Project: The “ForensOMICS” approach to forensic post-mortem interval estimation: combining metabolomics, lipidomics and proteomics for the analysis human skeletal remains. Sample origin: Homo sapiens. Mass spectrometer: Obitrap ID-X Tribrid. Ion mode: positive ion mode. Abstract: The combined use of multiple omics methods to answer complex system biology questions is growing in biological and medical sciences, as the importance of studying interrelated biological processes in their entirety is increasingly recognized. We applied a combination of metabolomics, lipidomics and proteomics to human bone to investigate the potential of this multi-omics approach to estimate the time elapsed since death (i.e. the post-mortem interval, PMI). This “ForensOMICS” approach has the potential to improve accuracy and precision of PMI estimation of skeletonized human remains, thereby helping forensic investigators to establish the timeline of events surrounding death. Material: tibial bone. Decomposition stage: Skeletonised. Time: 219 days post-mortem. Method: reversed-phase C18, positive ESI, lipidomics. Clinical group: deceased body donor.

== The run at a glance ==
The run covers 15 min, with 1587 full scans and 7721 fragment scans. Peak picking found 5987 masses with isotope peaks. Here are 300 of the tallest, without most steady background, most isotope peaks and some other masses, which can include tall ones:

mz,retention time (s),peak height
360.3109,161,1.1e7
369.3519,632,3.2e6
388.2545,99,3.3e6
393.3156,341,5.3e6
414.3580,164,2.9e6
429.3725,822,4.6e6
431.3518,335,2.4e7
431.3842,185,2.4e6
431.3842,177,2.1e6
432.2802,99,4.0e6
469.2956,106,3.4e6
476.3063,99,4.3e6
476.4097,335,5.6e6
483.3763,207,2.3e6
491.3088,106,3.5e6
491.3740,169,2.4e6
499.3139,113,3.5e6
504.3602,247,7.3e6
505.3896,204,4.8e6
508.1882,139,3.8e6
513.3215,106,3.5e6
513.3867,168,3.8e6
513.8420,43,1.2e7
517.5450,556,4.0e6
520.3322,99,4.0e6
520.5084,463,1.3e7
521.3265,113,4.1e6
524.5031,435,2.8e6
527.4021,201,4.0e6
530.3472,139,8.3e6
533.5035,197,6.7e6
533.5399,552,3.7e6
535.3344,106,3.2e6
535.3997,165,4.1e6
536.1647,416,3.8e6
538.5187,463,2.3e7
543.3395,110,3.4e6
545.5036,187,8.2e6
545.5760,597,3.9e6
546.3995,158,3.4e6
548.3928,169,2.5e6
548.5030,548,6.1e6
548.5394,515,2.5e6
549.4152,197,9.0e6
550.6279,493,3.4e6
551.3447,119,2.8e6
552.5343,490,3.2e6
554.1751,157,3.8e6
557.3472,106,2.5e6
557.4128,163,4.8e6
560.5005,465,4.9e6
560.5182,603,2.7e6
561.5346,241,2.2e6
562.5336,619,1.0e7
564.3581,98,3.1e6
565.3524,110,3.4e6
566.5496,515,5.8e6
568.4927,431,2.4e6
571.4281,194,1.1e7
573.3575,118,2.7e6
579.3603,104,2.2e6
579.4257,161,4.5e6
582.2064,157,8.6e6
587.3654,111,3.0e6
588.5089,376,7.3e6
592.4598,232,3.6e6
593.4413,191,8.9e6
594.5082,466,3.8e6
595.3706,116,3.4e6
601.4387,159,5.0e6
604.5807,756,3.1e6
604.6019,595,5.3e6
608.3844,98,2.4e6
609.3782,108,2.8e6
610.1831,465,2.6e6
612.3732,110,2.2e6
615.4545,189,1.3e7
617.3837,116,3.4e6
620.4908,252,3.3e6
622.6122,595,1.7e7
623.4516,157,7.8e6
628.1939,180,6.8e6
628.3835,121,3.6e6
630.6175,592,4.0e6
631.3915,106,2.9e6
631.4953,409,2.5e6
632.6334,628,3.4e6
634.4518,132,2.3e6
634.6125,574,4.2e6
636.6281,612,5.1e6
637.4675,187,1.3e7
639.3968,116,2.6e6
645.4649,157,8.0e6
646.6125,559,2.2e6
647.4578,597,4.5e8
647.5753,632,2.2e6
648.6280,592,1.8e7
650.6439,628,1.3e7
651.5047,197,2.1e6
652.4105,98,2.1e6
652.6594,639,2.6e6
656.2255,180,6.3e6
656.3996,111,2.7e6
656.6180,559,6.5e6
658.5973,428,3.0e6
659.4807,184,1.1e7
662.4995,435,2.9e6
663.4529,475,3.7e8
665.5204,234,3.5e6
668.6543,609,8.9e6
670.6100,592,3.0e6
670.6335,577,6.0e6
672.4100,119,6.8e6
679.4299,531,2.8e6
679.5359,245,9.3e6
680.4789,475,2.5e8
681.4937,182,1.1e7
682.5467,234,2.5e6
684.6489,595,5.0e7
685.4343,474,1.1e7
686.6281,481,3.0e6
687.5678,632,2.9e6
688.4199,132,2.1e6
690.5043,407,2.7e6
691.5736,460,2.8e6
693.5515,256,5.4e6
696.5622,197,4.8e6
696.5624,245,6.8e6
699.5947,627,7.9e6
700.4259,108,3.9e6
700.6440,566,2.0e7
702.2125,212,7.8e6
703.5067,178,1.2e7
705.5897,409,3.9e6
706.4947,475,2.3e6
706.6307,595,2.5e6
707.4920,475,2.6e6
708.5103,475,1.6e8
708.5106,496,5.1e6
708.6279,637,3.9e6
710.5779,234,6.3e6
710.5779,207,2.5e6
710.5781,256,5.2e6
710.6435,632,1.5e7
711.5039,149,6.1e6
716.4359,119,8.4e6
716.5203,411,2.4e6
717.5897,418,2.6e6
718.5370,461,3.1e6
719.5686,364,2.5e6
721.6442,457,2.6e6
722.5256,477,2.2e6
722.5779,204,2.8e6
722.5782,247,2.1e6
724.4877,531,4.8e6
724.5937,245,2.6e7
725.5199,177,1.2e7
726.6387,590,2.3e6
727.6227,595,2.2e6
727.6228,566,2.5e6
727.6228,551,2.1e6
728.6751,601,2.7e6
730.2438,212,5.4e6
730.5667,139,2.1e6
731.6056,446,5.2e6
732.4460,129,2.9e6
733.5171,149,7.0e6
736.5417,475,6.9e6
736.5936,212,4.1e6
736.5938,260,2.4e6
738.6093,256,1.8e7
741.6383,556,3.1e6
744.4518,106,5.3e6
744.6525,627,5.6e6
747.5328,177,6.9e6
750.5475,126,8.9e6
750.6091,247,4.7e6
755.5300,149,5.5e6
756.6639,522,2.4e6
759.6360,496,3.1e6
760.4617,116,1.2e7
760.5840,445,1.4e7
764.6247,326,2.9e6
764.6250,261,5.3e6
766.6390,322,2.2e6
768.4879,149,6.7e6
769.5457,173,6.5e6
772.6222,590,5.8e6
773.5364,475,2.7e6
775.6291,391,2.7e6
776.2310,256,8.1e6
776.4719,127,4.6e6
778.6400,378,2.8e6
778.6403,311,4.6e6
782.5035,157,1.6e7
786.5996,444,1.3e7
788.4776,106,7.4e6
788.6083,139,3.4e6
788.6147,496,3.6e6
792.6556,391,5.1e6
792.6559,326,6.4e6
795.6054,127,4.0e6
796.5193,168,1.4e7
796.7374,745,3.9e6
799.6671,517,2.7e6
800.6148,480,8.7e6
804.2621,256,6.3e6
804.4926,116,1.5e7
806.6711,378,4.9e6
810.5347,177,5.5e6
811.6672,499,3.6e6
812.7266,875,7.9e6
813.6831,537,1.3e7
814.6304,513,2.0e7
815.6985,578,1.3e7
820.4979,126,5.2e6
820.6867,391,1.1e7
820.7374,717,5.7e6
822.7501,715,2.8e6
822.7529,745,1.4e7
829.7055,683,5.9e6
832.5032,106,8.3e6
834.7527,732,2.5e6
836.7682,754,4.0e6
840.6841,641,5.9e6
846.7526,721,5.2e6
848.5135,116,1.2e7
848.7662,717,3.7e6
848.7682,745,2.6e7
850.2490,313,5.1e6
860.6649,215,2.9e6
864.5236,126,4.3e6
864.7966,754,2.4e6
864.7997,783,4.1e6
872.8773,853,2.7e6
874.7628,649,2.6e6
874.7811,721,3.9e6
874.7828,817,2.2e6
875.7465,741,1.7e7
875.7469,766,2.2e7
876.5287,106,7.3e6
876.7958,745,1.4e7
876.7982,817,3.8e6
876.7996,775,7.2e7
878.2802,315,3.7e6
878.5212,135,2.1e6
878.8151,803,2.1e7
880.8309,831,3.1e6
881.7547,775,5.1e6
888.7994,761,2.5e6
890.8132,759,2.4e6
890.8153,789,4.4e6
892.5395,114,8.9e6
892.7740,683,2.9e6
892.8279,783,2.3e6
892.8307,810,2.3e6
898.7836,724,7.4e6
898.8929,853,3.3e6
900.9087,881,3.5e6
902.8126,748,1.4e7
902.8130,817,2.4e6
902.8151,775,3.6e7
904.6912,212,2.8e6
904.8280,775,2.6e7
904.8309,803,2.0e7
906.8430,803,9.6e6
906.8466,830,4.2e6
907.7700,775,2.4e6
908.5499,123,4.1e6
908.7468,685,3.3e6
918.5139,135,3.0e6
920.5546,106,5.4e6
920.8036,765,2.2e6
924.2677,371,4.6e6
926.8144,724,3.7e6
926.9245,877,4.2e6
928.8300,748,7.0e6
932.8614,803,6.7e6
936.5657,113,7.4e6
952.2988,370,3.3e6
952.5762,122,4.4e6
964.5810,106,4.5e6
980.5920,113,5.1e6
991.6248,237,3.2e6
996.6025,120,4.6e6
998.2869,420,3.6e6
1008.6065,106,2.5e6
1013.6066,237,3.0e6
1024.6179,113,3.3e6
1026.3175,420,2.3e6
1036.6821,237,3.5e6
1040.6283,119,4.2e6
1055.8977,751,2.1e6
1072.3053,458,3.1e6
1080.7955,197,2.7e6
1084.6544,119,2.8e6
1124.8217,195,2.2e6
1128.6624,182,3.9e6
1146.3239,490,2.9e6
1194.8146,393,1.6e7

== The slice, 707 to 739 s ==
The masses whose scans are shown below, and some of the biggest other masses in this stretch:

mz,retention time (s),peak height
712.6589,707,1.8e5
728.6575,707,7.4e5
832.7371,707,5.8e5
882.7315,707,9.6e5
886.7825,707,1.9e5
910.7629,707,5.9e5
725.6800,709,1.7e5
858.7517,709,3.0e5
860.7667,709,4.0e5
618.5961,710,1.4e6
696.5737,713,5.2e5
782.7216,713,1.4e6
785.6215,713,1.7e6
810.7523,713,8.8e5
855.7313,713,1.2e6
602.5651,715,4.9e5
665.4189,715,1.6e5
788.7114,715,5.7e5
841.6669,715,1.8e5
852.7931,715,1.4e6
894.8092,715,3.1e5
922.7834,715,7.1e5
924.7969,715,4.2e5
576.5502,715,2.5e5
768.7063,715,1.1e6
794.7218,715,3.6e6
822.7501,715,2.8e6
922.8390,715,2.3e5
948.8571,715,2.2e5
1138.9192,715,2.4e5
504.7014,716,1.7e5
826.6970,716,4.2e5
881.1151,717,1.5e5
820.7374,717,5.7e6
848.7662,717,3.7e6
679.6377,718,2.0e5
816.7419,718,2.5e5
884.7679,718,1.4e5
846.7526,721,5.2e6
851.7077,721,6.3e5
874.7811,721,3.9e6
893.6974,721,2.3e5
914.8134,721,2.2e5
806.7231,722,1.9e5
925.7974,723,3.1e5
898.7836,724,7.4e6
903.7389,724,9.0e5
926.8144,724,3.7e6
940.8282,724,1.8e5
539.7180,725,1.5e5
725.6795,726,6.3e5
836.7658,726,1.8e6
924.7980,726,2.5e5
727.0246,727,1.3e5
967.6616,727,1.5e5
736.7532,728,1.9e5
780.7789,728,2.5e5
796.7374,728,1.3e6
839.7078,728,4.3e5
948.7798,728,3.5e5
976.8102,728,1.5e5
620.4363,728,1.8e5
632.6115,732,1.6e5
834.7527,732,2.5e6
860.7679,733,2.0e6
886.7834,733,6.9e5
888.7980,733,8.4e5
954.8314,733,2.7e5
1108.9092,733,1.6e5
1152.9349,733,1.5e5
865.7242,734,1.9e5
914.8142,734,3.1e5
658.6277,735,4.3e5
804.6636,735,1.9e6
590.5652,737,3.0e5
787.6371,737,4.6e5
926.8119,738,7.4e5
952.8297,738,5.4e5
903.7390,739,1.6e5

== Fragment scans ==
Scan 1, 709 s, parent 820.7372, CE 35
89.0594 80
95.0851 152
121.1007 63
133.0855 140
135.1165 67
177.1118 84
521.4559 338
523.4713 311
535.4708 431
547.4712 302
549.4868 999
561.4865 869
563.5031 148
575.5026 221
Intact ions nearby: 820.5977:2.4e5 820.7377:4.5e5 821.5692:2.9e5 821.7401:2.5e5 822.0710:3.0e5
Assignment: triacylglycerol; TG 48:2; C51H94O6; [M+NH4]+. Only the total of carbons and double bonds is known.
Annotated peaks: 95.0851 C7H11+ | 121.1007 C9H13+ | 135.1165 C10H15+ | 521.4559 C33H61O4+ | 523.4713 C33H63O4+ | 535.4708 C34H63O4+ | 547.4712 C35H63O4+ | 549.4868 C35H65O4+ | 561.4865 C36H65O4+ | 563.5031 C36H67O4+ | 575.5026 C37H67O4+

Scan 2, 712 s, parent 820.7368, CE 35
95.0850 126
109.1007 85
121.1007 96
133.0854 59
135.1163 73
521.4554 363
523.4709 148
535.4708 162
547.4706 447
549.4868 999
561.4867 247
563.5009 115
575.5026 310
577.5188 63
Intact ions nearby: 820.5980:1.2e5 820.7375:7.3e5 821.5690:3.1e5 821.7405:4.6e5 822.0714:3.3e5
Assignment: Level 3: TG 48:2 | C51H94O6 | [M+NH4]+.
Annotated peaks: 95.0850 C7H11+ | 109.1007 C8H13+ | 121.1007 C9H13+ | 135.1163 C10H15+ | 521.4554 C33H61O4+ | 523.4709 C33H63O4+ | 535.4708 C34H63O4+ | 547.4706 C35H63O4+ | 549.4868 C35H65O4+ | 561.4867 C36H65O4+ | 563.5009 C36H67O4+ | 575.5026 C37H67O4+ | 577.5188 C37H69O4+

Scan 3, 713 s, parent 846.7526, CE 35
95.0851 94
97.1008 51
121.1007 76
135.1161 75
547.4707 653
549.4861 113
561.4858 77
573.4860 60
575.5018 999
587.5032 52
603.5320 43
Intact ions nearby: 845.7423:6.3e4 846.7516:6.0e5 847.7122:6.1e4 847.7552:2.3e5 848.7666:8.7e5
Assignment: [M+NH4]+ of TG 50:3, C53H96O6 (rule-based lipid annotation).
Annotated peaks: 95.0851 C7H11+ | 97.1008 C7H13+ | 121.1007 C9H13+ | 135.1161 C10H15+ | 547.4707 C35H63O4+ | 549.4861 C35H65O4+ | 561.4858 C36H65O4+ | 573.4860 C37H65O4+ | 575.5018 C37H67O4+ | 587.5032 C38H67O4+ | 603.5320 C39H71O4+

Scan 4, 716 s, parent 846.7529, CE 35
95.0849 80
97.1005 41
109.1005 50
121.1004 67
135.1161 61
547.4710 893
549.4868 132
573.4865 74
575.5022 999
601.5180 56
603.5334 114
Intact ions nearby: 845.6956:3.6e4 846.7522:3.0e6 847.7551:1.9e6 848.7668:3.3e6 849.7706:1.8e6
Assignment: Lipid: TG 50:3 (C53H96O6, [M+NH4]+).
Annotated peaks: 95.0849 C7H11+ | 97.1005 C7H13+ | 109.1005 C8H13+ | 121.1004 C9H13+ | 135.1161 C10H15+ | 547.4710 C35H63O4+ | 549.4868 C35H65O4+ | 573.4865 C37H65O4+ | 575.5022 C37H67O4+ | 601.5180 C39H69O4+ | 603.5334 C39H71O4+

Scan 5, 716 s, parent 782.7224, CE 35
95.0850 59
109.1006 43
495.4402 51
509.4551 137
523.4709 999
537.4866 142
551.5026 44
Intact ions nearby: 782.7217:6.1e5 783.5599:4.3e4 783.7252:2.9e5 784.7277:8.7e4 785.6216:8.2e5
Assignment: Level 3: TG 45:0 | C48H92O6 | [M+NH4]+.
Annotated peaks: 95.0850 C7H11+ | 109.1006 C8H13+ | 495.4402 C31H59O4+ | 509.4551 C32H61O4+ | 523.4709 C33H63O4+ | 537.4866 C34H65O4+ | 551.5026 C35H67O4+

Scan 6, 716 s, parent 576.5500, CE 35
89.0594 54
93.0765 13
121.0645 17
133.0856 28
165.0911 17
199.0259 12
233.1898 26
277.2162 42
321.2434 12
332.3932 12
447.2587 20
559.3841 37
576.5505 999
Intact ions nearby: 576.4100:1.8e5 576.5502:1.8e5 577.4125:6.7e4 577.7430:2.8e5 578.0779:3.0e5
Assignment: Low-mass fragments fit 165.0911 C10H13O2+, 121.0645 C8H9O+, 89.0594 C4H9O2+. Possible markers: 89.0594 (polyethylene glycol unit).

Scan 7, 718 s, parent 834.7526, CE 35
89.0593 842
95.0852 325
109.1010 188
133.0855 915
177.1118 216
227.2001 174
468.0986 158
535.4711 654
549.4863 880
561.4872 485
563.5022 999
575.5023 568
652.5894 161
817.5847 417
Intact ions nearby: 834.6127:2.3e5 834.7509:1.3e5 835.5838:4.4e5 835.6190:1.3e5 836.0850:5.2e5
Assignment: Tentative composition C52H100NO6+.
Annotated peaks: 95.0852 C7H11+ | 109.1010 C8H13+ | 227.2001 C14H27O2+ | 535.4711 C34H63O4+ | 549.4863 C35H65O4+ | 561.4872 C36H65O4+ | 563.5022 C36H67O4+ | 575.5023 C37H67O4+

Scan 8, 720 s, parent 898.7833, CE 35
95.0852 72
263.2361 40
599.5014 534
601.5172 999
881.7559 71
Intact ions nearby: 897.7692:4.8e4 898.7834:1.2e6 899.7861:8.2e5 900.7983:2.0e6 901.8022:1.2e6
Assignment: Lipid: TG 54:5 (C57H100O6, [M+NH4]+).
Annotated peaks: 95.0852 C7H11+ | 263.2361 C18H31O+ | 599.5014 C39H67O4+ | 601.5172 C39H69O4+ | 881.7559 C57H101O6+

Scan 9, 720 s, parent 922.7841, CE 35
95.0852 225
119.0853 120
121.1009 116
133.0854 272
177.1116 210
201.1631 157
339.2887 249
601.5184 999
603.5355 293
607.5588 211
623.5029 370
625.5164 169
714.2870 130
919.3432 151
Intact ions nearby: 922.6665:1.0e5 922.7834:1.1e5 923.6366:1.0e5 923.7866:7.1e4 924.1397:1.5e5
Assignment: Composition C59H104NO6+; not identified further. (p = 1.00). Likely class: Glycerolipids.
Annotated peaks: 95.0852 C7H11+ | 119.0853 C9H11+ | 121.1009 C9H13+ | 201.1631 C15H21+ | 339.2887 C21H39O3+ | 601.5184 C39H69O4+ | 603.5355 C42H69NO+• | 623.5029 C41H67O4+ | 625.5164 C41H69O4+

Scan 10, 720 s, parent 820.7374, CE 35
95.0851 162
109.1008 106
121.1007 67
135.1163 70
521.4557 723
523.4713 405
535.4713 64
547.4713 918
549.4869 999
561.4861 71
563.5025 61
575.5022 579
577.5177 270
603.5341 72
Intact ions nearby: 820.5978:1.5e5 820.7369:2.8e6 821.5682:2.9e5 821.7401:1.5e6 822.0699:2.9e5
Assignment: triacylglycerol; TG 48:2; C51H94O6; [M+NH4]+.
Annotated peaks: 95.0851 C7H11+ | 109.1008 C8H13+ | 121.1007 C9H13+ | 135.1163 C10H15+ | 521.4557 C33H61O4+ | 523.4713 C33H63O4+ | 535.4713 C34H63O4+ | 547.4713 C35H63O4+ | 549.4869 C35H65O4+ | 561.4861 C36H65O4+ | 563.5025 C36H67O4+ | 575.5022 C37H67O4+ | 577.5177 C37H69O4+ | 603.5341 C39H71O4+

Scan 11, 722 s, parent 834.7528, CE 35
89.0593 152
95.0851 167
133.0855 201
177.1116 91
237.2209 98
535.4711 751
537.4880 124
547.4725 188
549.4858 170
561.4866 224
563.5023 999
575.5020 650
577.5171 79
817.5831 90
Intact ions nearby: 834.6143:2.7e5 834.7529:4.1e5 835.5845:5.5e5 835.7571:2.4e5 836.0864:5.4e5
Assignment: triacylglycerol; TG 49:2; C52H96O6; [M+NH4]+. Sum composition; the individual chains are not resolved.
Annotated peaks: 95.0851 C7H11+ | 237.2209 C16H29O+ | 535.4711 C34H63O4+ | 537.4880 C34H65O4+ | 547.4725 C35H63O4+ | 549.4858 C35H65O4+ | 561.4866 C36H65O4+ | 563.5023 C36H67O4+ | 575.5020 C37H67O4+ | 577.5171 C37H69O4+

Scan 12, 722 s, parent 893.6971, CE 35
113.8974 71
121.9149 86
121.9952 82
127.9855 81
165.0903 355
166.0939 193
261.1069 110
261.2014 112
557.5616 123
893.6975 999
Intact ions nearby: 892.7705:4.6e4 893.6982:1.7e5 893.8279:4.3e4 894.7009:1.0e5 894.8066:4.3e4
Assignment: Tentative composition C55H98KO6+. Another ion of the same compound would help confirm this.

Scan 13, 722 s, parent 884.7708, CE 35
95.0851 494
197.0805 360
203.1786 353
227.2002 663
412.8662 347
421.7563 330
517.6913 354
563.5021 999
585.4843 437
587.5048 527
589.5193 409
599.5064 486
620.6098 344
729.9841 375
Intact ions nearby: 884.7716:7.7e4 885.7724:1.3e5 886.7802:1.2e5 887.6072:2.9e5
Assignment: Low-mass fragments fit 95.0851 C7H11+.

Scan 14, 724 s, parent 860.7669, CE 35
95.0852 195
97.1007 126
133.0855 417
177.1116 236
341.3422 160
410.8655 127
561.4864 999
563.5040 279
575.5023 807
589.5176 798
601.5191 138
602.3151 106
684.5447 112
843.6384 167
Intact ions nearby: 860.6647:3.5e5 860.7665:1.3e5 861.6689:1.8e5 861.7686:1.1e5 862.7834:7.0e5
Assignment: Likely formula C54H98O6 ([M+NH4]+, ion C54H102NO6+). (p = 0.94). Likely class: Glycerolipids.
Annotated peaks: 95.0852 C7H11+ | 97.1007 C7H13+ | 561.4864 C36H65O4+ | 563.5040 C36H67O4+ | 575.5023 C37H67O4+ | 589.5176 C38H69O4+ | 601.5191 C39H69O4+

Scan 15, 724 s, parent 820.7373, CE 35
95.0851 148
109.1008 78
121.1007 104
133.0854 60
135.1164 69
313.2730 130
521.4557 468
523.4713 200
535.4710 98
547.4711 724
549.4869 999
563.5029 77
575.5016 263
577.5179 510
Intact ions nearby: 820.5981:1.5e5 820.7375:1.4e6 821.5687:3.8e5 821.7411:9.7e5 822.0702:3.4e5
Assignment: Lipid: TG 48:2 (C51H94O6, [M+NH4]+).
Annotated peaks: 95.0851 C7H11+ | 109.1008 C8H13+ | 121.1007 C9H13+ | 135.1164 C10H15+ | 313.2730 C19H37O3+ | 521.4557 C33H61O4+ | 523.4713 C33H63O4+ | 535.4710 C34H63O4+ | 547.4711 C35H63O4+ | 549.4869 C35H65O4+ | 563.5029 C36H67O4+ | 575.5016 C37H67O4+ | 577.5179 C37H69O4+

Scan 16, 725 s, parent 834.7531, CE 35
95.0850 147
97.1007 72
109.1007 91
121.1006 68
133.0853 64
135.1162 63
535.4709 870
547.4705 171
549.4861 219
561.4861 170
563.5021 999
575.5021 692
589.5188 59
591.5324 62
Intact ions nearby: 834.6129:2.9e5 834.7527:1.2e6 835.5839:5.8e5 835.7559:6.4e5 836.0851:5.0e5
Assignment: Level 3: TG 49:2 | C52H96O6 | [M+NH4]+.
Annotated peaks: 95.0850 C7H11+ | 97.1007 C7H13+ | 109.1007 C8H13+ | 121.1006 C9H13+ | 135.1162 C10H15+ | 535.4709 C34H63O4+ | 547.4705 C35H63O4+ | 549.4861 C35H65O4+ | 561.4861 C36H65O4+ | 563.5021 C36H67O4+ | 575.5021 C37H67O4+ | 589.5188 C38H69O4+ | 591.5324 C38H71O4+

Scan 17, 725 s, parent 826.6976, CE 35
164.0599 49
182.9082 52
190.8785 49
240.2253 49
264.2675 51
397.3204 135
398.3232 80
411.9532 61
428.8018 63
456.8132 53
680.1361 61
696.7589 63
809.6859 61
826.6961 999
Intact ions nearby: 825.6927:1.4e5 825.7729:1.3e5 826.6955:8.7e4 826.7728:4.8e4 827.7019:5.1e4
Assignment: Tentative composition C51H94NaO6+. What was isolated is the M+1 isotope of that ion.

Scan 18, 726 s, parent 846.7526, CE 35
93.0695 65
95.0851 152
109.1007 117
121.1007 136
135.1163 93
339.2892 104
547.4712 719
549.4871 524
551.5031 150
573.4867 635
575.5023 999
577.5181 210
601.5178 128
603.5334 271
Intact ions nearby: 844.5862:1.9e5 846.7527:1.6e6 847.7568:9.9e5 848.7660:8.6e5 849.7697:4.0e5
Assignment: triacylglycerol; TG 50:3; C53H96O6; [M+NH4]+. Sum composition; the individual chains are not resolved.
Annotated peaks: 93.0695 C7H9+ | 95.0851 C7H11+ | 109.1007 C8H13+ | 121.1007 C9H13+ | 135.1163 C10H15+ | 339.2892 C21H39O3+ | 547.4712 C35H63O4+ | 549.4871 C35H65O4+ | 551.5031 C35H67O4+ | 573.4867 C37H65O4+ | 575.5023 C37H67O4+ | 577.5181 C37H69O4+ | 601.5178 C39H69O4+ | 603.5334 C39H71O4+

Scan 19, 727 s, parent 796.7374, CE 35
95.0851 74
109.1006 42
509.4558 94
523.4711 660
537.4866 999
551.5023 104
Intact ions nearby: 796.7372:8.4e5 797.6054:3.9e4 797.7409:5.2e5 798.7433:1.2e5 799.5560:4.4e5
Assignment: Lipid: TG 46:0 (C49H94O6, [M+NH4]+).
Annotated peaks: 95.0851 C7H11+ | 109.1006 C8H13+ | 509.4558 C32H61O4+ | 523.4711 C33H63O4+ | 537.4866 C34H65O4+ | 551.5023 C35H67O4+

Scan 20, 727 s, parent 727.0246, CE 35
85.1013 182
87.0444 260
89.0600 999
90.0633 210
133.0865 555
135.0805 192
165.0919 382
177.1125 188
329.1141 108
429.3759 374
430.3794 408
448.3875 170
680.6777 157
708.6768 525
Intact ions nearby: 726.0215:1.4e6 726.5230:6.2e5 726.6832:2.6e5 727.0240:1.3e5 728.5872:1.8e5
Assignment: Low-mass fragments fit 135.0805 C9H11O+, 89.0600 C4H9O2+, 87.0444 C4H7O2+, 85.1013 C6H13+. Possible markers: 89.0600 (polyethylene glycol unit). The spectrum may be mixed.

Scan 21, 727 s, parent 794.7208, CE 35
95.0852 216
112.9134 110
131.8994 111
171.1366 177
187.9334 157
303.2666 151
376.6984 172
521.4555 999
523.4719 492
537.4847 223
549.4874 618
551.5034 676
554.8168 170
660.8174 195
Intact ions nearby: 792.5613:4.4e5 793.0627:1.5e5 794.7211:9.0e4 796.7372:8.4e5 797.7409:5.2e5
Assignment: [M+NH4]+ of TG 46:1, C49H92O6 (rule-based lipid annotation). Only the total of carbons and double bonds is known.
Annotated peaks: 95.0852 C7H11+ | 171.1366 C10H19O2+ | 303.2666 C21H35O+ | 521.4555 C33H61O4+ | 523.4719 C33H63O4+ | 537.4847 C34H65O4+ | 549.4874 C35H65O4+ | 551.5034 C35H67O4+

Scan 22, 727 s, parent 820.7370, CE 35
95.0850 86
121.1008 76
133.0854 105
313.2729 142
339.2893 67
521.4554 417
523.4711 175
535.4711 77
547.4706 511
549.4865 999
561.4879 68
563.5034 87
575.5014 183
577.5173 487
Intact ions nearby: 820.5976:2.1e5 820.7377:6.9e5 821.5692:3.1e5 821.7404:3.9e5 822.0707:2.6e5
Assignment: triacylglycerol; TG 48:2; C51H94O6; [M+NH4]+.
Annotated peaks: 95.0850 C7H11+ | 121.1008 C9H13+ | 313.2729 C19H37O3+ | 339.2893 C21H39O3+ | 521.4554 C33H61O4+ | 523.4711 C33H63O4+ | 535.4711 C34H63O4+ | 547.4706 C35H63O4+ | 549.4865 C35H65O4+ | 561.4879 C36H65O4+ | 563.5034 C36H67O4+ | 575.5014 C37H67O4+ | 577.5173 C37H69O4+

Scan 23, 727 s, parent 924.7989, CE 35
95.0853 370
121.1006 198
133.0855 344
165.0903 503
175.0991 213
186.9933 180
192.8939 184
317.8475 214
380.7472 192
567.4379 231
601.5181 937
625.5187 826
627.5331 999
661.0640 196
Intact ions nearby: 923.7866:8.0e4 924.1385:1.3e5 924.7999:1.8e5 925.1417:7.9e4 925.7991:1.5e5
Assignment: Composition C59H106NO6+; not identified further. (p = 1.00). Likely class: Glycerolipids.
Annotated peaks: 95.0853 C7H11+ | 121.1006 C9H13+ | 165.0903 C10H13O2+ | 175.0991 C11H13NO+• | 567.4379 C37H59O4+ | 601.5181 C39H69O4+ | 625.5187 C41H69O4+ | 627.5331 C41H71O4+

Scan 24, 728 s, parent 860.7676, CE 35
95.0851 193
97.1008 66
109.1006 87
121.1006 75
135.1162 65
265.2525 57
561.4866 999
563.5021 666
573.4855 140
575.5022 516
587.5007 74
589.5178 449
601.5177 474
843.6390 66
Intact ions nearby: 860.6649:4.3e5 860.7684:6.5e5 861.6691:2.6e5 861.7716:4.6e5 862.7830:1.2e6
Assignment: triacylglycerol; TG 51:3; C54H98O6; [M+NH4]+. Only the total of carbons and double bonds is known.
Annotated peaks: 95.0851 C7H11+ | 97.1008 C7H13+ | 109.1006 C8H13+ | 121.1006 C9H13+ | 135.1162 C10H15+ | 265.2525 C18H33O+ | 561.4866 C36H65O4+ | 563.5021 C36H67O4+ | 573.4855 C37H65O4+ | 575.5022 C37H67O4+ | 587.5007 C38H67O4+ | 589.5178 C38H69O4+ | 601.5177 C39H69O4+

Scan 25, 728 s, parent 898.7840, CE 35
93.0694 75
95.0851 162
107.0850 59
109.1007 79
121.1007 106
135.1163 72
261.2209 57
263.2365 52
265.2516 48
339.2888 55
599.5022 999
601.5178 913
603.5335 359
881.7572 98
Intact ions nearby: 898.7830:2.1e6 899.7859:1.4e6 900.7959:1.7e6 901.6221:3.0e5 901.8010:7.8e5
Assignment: triacylglycerol; TG 54:5; C57H100O6; [M+NH4]+.
Annotated peaks: 93.0694 C7H9+ | 95.0851 C7H11+ | 107.0850 C8H11+ | 109.1007 C8H13+ | 121.1007 C9H13+ | 135.1163 C10H15+ | 261.2209 C18H29O+ | 263.2365 C18H31O+ | 265.2516 C18H33O+ | 339.2888 C21H39O3+ | 599.5022 C39H67O4+ | 601.5178 C39H69O4+ | 603.5335 C39H71O4+ | 881.7572 C57H101O6+

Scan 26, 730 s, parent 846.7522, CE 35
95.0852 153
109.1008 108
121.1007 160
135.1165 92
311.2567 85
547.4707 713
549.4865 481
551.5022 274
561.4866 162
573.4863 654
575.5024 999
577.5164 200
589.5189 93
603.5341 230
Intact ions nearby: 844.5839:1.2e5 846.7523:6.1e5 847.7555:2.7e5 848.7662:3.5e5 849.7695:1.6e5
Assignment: triacylglycerol; TG 50:3; C53H96O6; [M+NH4]+.
Annotated peaks: 95.0852 C7H11+ | 109.1008 C8H13+ | 121.1007 C9H13+ | 135.1165 C10H15+ | 311.2567 C19H35O3+ | 547.4707 C35H63O4+ | 549.4865 C35H65O4+ | 551.5022 C35H67O4+ | 561.4866 C36H65O4+ | 573.4863 C37H65O4+ | 575.5024 C37H67O4+ | 577.5164 C37H69O4+ | 589.5189 C38H69O4+ | 603.5341 C39H71O4+

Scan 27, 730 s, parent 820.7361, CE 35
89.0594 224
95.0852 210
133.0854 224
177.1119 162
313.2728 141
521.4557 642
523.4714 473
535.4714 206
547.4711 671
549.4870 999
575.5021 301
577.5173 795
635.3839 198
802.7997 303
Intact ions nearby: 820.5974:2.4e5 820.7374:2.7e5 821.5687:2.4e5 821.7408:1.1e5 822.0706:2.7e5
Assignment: triacylglycerol; TG 48:2; C51H94O6; [M+NH4]+. Sum composition; the individual chains are not resolved.
Annotated peaks: 95.0852 C7H11+ | 313.2728 C19H37O3+ | 521.4557 C33H61O4+ | 523.4714 C33H63O4+ | 535.4714 C34H63O4+ | 547.4711 C35H63O4+ | 549.4870 C35H65O4+ | 575.5021 C37H67O4+ | 577.5173 C37H69O4+

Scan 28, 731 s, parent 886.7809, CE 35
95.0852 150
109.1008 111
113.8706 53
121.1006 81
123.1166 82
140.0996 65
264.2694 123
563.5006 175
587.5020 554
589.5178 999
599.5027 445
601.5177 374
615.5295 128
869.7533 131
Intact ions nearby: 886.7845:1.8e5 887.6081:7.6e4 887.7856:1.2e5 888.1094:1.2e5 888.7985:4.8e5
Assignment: Lipid: TG 53:4 (C56H100O6, [M+NH4]+). Sum composition; the individual chains are not resolved.
Annotated peaks: 95.0852 C7H11+ | 109.1008 C8H13+ | 121.1006 C9H13+ | 123.1166 C9H15+ | 563.5006 C36H67O4+ | 587.5020 C38H67O4+ | 589.5178 C38H69O4+ | 599.5027 C39H67O4+ | 601.5177 C39H69O4+ | 869.7533 C56H101O6+

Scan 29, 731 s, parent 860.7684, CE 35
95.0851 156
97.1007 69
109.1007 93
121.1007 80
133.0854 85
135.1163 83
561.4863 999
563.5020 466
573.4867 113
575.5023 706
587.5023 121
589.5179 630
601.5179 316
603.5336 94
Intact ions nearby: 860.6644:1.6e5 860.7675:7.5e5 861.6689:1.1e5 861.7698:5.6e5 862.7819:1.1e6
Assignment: triacylglycerol; TG 51:3; C54H98O6; [M+NH4]+.
Annotated peaks: 95.0851 C7H11+ | 97.1007 C7H13+ | 109.1007 C8H13+ | 121.1007 C9H13+ | 135.1163 C10H15+ | 561.4863 C36H65O4+ | 563.5020 C36H67O4+ | 573.4867 C37H65O4+ | 575.5023 C37H67O4+ | 587.5023 C38H67O4+ | 589.5179 C38H69O4+ | 601.5179 C39H69O4+ | 603.5336 C39H71O4+

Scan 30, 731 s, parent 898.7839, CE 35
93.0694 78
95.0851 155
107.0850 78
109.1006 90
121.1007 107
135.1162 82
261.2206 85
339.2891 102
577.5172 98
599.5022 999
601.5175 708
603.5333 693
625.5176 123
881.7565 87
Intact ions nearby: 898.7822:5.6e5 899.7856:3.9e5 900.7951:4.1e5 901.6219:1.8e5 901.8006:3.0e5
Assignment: [M+NH4]+ of TG 54:5, C57H100O6 (rule-based lipid annotation).
Annotated peaks: 93.0694 C7H9+ | 95.0851 C7H11+ | 107.0850 C8H11+ | 109.1006 C8H13+ | 121.1007 C9H13+ | 135.1162 C10H15+ | 261.2206 C18H29O+ | 339.2891 C21H39O3+ | 577.5172 C37H69O4+ | 599.5022 C39H67O4+ | 601.5175 C39H69O4+ | 603.5333 C39H71O4+ | 625.5176 C41H69O4+ | 881.7565 C57H101O6+

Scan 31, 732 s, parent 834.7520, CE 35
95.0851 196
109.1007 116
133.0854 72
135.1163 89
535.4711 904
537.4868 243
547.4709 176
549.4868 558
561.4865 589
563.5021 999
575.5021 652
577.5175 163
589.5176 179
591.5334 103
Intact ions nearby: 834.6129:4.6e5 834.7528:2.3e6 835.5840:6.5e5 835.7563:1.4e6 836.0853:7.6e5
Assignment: Lipid: TG 49:2 (C52H96O6, [M+NH4]+).
Annotated peaks: 95.0851 C7H11+ | 109.1007 C8H13+ | 135.1163 C10H15+ | 535.4711 C34H63O4+ | 537.4868 C34H65O4+ | 547.4709 C35H63O4+ | 549.4868 C35H65O4+ | 561.4865 C36H65O4+ | 563.5021 C36H67O4+ | 575.5021 C37H67O4+ | 577.5175 C37H69O4+ | 589.5176 C38H69O4+ | 591.5334 C38H71O4+

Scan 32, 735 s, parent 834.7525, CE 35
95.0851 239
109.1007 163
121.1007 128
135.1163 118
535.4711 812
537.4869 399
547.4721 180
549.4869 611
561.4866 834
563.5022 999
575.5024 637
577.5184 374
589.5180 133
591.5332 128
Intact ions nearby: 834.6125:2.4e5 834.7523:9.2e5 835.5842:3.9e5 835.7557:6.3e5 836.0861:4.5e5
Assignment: [M+NH4]+ of TG 49:2, C52H96O6 (rule-based lipid annotation).
Annotated peaks: 95.0851 C7H11+ | 109.1007 C8H13+ | 121.1007 C9H13+ | 135.1163 C10H15+ | 535.4711 C34H63O4+ | 537.4869 C34H65O4+ | 547.4721 C35H63O4+ | 549.4869 C35H65O4+ | 561.4866 C36H65O4+ | 563.5022 C36H67O4+ | 575.5024 C37H67O4+ | 577.5184 C37H69O4+ | 589.5180 C38H69O4+ | 591.5332 C38H71O4+

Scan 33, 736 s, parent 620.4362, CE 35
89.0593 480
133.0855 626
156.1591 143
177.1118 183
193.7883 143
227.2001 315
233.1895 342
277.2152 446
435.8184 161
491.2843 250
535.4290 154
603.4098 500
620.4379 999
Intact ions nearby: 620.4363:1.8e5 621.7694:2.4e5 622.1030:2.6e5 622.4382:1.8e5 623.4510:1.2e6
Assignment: Likely formula C32H58O10 ([M+NH4]+, ion C32H62NO10+). (p = 0.95).
Candidates for C32H58O10 [M+NH4]+, with the chance of each: Igepal CA, CC(C)(C)CC(C)(C)c1ccc(OCCOCCOCCOCCOCCOCCOCCOCCOCCO)cc1 29% | CCCCCCCCc1ccc(OCCOCCOCCOCCOCCOCCOCCOCCOCCO)cc1 17% | CCCCCCCCc1ccccc1OCCOCCOCCOCCOCCOCCOCCOCCOCCO 3% | something else 51%
Annotated peaks: 89.0593 C4H9O2+ | 177.1118 C8H17O4+ | 227.2001 C14H27O2+ | 233.1895 C16H25O+ | 277.2152 C18H29O2+ | 491.2843 C24H43O10+ | 603.4098 C32H59O10+ | 620.4379 C32H62NO10+ precursor

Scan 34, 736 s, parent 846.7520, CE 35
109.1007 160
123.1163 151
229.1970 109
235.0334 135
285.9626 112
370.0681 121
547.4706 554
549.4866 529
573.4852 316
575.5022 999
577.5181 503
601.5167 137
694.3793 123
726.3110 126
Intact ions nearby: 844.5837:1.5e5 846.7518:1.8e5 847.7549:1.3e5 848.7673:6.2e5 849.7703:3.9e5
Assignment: Likely formula C53H96O6 ([M+NH4]+, ion C53H100NO6+). (p = 1.00). Likely class: Glycerolipids.
Annotated peaks: 109.1007 C8H13+ | 123.1163 C9H15+ | 547.4706 C35H63O4+ | 549.4866 C35H65O4+ | 573.4852 C37H65O4+ | 575.5022 C37H67O4+ | 577.5181 C37H69O4+ | 601.5167 C39H69O4+

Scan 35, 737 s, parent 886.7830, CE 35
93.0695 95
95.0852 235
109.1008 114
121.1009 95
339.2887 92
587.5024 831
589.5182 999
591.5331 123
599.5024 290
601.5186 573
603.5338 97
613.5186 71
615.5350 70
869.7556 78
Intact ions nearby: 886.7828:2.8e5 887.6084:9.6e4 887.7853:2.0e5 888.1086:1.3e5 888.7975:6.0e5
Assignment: Level 3: TG 53:4 | C56H100O6 | [M+NH4]+.
Annotated peaks: 93.0695 C7H9+ | 95.0852 C7H11+ | 109.1008 C8H13+ | 121.1009 C9H13+ | 339.2887 C21H39O3+ | 587.5024 C38H67O4+ | 589.5182 C38H69O4+ | 591.5331 C38H71O4+ | 599.5024 C39H67O4+ | 601.5186 C39H69O4+ | 603.5338 C39H71O4+ | 613.5186 C40H69O4+ | 615.5350 C40H71O4+ | 869.7556 C56H101O6+

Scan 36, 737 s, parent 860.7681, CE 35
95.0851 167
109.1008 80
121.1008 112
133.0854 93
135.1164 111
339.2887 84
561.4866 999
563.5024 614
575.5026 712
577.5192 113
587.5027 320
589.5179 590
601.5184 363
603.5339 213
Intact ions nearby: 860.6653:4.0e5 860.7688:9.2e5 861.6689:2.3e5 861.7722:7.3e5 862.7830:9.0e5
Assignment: Level 3: TG 51:3 | C54H98O6 | [M+NH4]+.
Annotated peaks: 95.0851 C7H11+ | 109.1008 C8H13+ | 121.1008 C9H13+ | 135.1164 C10H15+ | 339.2887 C21H39O3+ | 561.4866 C36H65O4+ | 563.5024 C36H67O4+ | 575.5026 C37H67O4+ | 577.5192 C37H69O4+ | 587.5027 C38H67O4+ | 589.5179 C38H69O4+ | 601.5184 C39H69O4+ | 603.5339 C39H71O4+

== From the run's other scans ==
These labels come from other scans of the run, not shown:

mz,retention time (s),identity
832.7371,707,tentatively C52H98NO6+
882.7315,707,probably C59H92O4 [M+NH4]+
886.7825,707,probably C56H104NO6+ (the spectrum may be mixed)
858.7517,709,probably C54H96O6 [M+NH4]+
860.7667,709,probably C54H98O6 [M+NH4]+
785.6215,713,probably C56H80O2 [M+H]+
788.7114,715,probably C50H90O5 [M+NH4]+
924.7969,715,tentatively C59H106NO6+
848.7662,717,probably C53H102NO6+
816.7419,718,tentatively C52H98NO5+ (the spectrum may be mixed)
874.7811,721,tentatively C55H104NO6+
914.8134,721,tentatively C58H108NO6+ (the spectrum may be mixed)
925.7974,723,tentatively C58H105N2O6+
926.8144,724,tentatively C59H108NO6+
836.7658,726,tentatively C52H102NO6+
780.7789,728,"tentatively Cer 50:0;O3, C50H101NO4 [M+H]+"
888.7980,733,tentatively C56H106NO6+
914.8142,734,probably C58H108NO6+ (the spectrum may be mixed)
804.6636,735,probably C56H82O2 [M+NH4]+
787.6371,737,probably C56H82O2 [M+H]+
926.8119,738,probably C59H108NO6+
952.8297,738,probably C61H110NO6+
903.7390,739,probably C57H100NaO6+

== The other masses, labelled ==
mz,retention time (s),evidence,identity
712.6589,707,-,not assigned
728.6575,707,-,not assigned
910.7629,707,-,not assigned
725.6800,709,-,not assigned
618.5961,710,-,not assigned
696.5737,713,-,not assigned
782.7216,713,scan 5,"TG 45:0, C48H92O6 [M+NH4]+"
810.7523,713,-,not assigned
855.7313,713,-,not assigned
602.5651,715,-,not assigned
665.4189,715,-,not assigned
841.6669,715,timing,probably [M+K]+ of the molecule that gives 820.7374 (TG 48:2)
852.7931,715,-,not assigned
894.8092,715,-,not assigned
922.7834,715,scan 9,C59H104NO6+
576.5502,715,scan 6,not assigned
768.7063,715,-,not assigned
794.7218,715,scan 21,"TG 46:1, C49H92O6 [M+NH4]+"
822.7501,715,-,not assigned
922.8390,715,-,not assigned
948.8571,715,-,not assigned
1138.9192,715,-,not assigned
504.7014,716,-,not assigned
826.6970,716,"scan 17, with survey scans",probably an isotope peak of 825.6927
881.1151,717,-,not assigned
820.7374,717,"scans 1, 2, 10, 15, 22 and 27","TG 48:2, C51H94O6 [M+NH4]+"
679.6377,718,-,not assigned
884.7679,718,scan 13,not assigned
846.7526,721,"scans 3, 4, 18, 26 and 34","TG 50:3, C53H96O6 [M+NH4]+"
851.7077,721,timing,probably [M+Na]+ of the molecule that gives 846.7526 (TG 50:3)
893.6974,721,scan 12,tentatively C55H98KO6+
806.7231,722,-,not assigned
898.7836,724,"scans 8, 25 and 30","TG 54:5, C57H100O6 [M+NH4]+"
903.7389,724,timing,probably [M+Na]+ of the molecule that gives 898.7836 (TG 54:5)
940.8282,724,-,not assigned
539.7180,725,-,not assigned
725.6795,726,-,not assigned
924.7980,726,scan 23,C59H106NO6+
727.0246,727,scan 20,not assigned
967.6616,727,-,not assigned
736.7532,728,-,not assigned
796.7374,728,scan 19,"TG 46:0, C49H94O6 [M+NH4]+"
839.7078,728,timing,probably [M+Na]+ of the molecule that gives 834.7527 (TG 49:2)
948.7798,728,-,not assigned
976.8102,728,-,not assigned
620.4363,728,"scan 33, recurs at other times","probably C32H58O10 [M+NH4]+ (perhaps background, or a peak's tail)"
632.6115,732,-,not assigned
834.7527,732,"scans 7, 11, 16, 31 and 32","TG 49:2, C52H96O6 [M+NH4]+"
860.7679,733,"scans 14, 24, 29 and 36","TG 51:3, C54H98O6 [M+NH4]+"
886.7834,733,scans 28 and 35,"TG 53:4, C56H100O6 [M+NH4]+"
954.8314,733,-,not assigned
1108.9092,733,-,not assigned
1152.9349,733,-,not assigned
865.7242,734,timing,probably [M+Na]+ of the molecule that gives 860.7679 (TG 51:3)
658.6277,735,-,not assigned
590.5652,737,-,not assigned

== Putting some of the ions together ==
- At 717 s, 2 masses probably come from one molecule, TG 48:2 (C51H94O6): 820.7374 [M+NH4]+ and 841.6669 [M+K]+.
- At 721 s, 2 masses probably come from one molecule, TG 50:3 (C53H96O6): 846.7526 [M+NH4]+ and 851.7077 [M+Na]+.
- At 724 s, 2 masses probably come from one molecule, TG 54:5 (C57H100O6): 898.7836 [M+NH4]+ and 903.7389 [M+Na]+.
- At 732 s, 2 masses probably come from one molecule, TG 49:2 (C52H96O6): 834.7527 [M+NH4]+ and 839.7078 [M+Na]+.
- At 733 s, 2 masses probably come from one molecule, TG 51:3 (C54H98O6): 860.7679 [M+NH4]+ and 865.7242 [M+Na]+.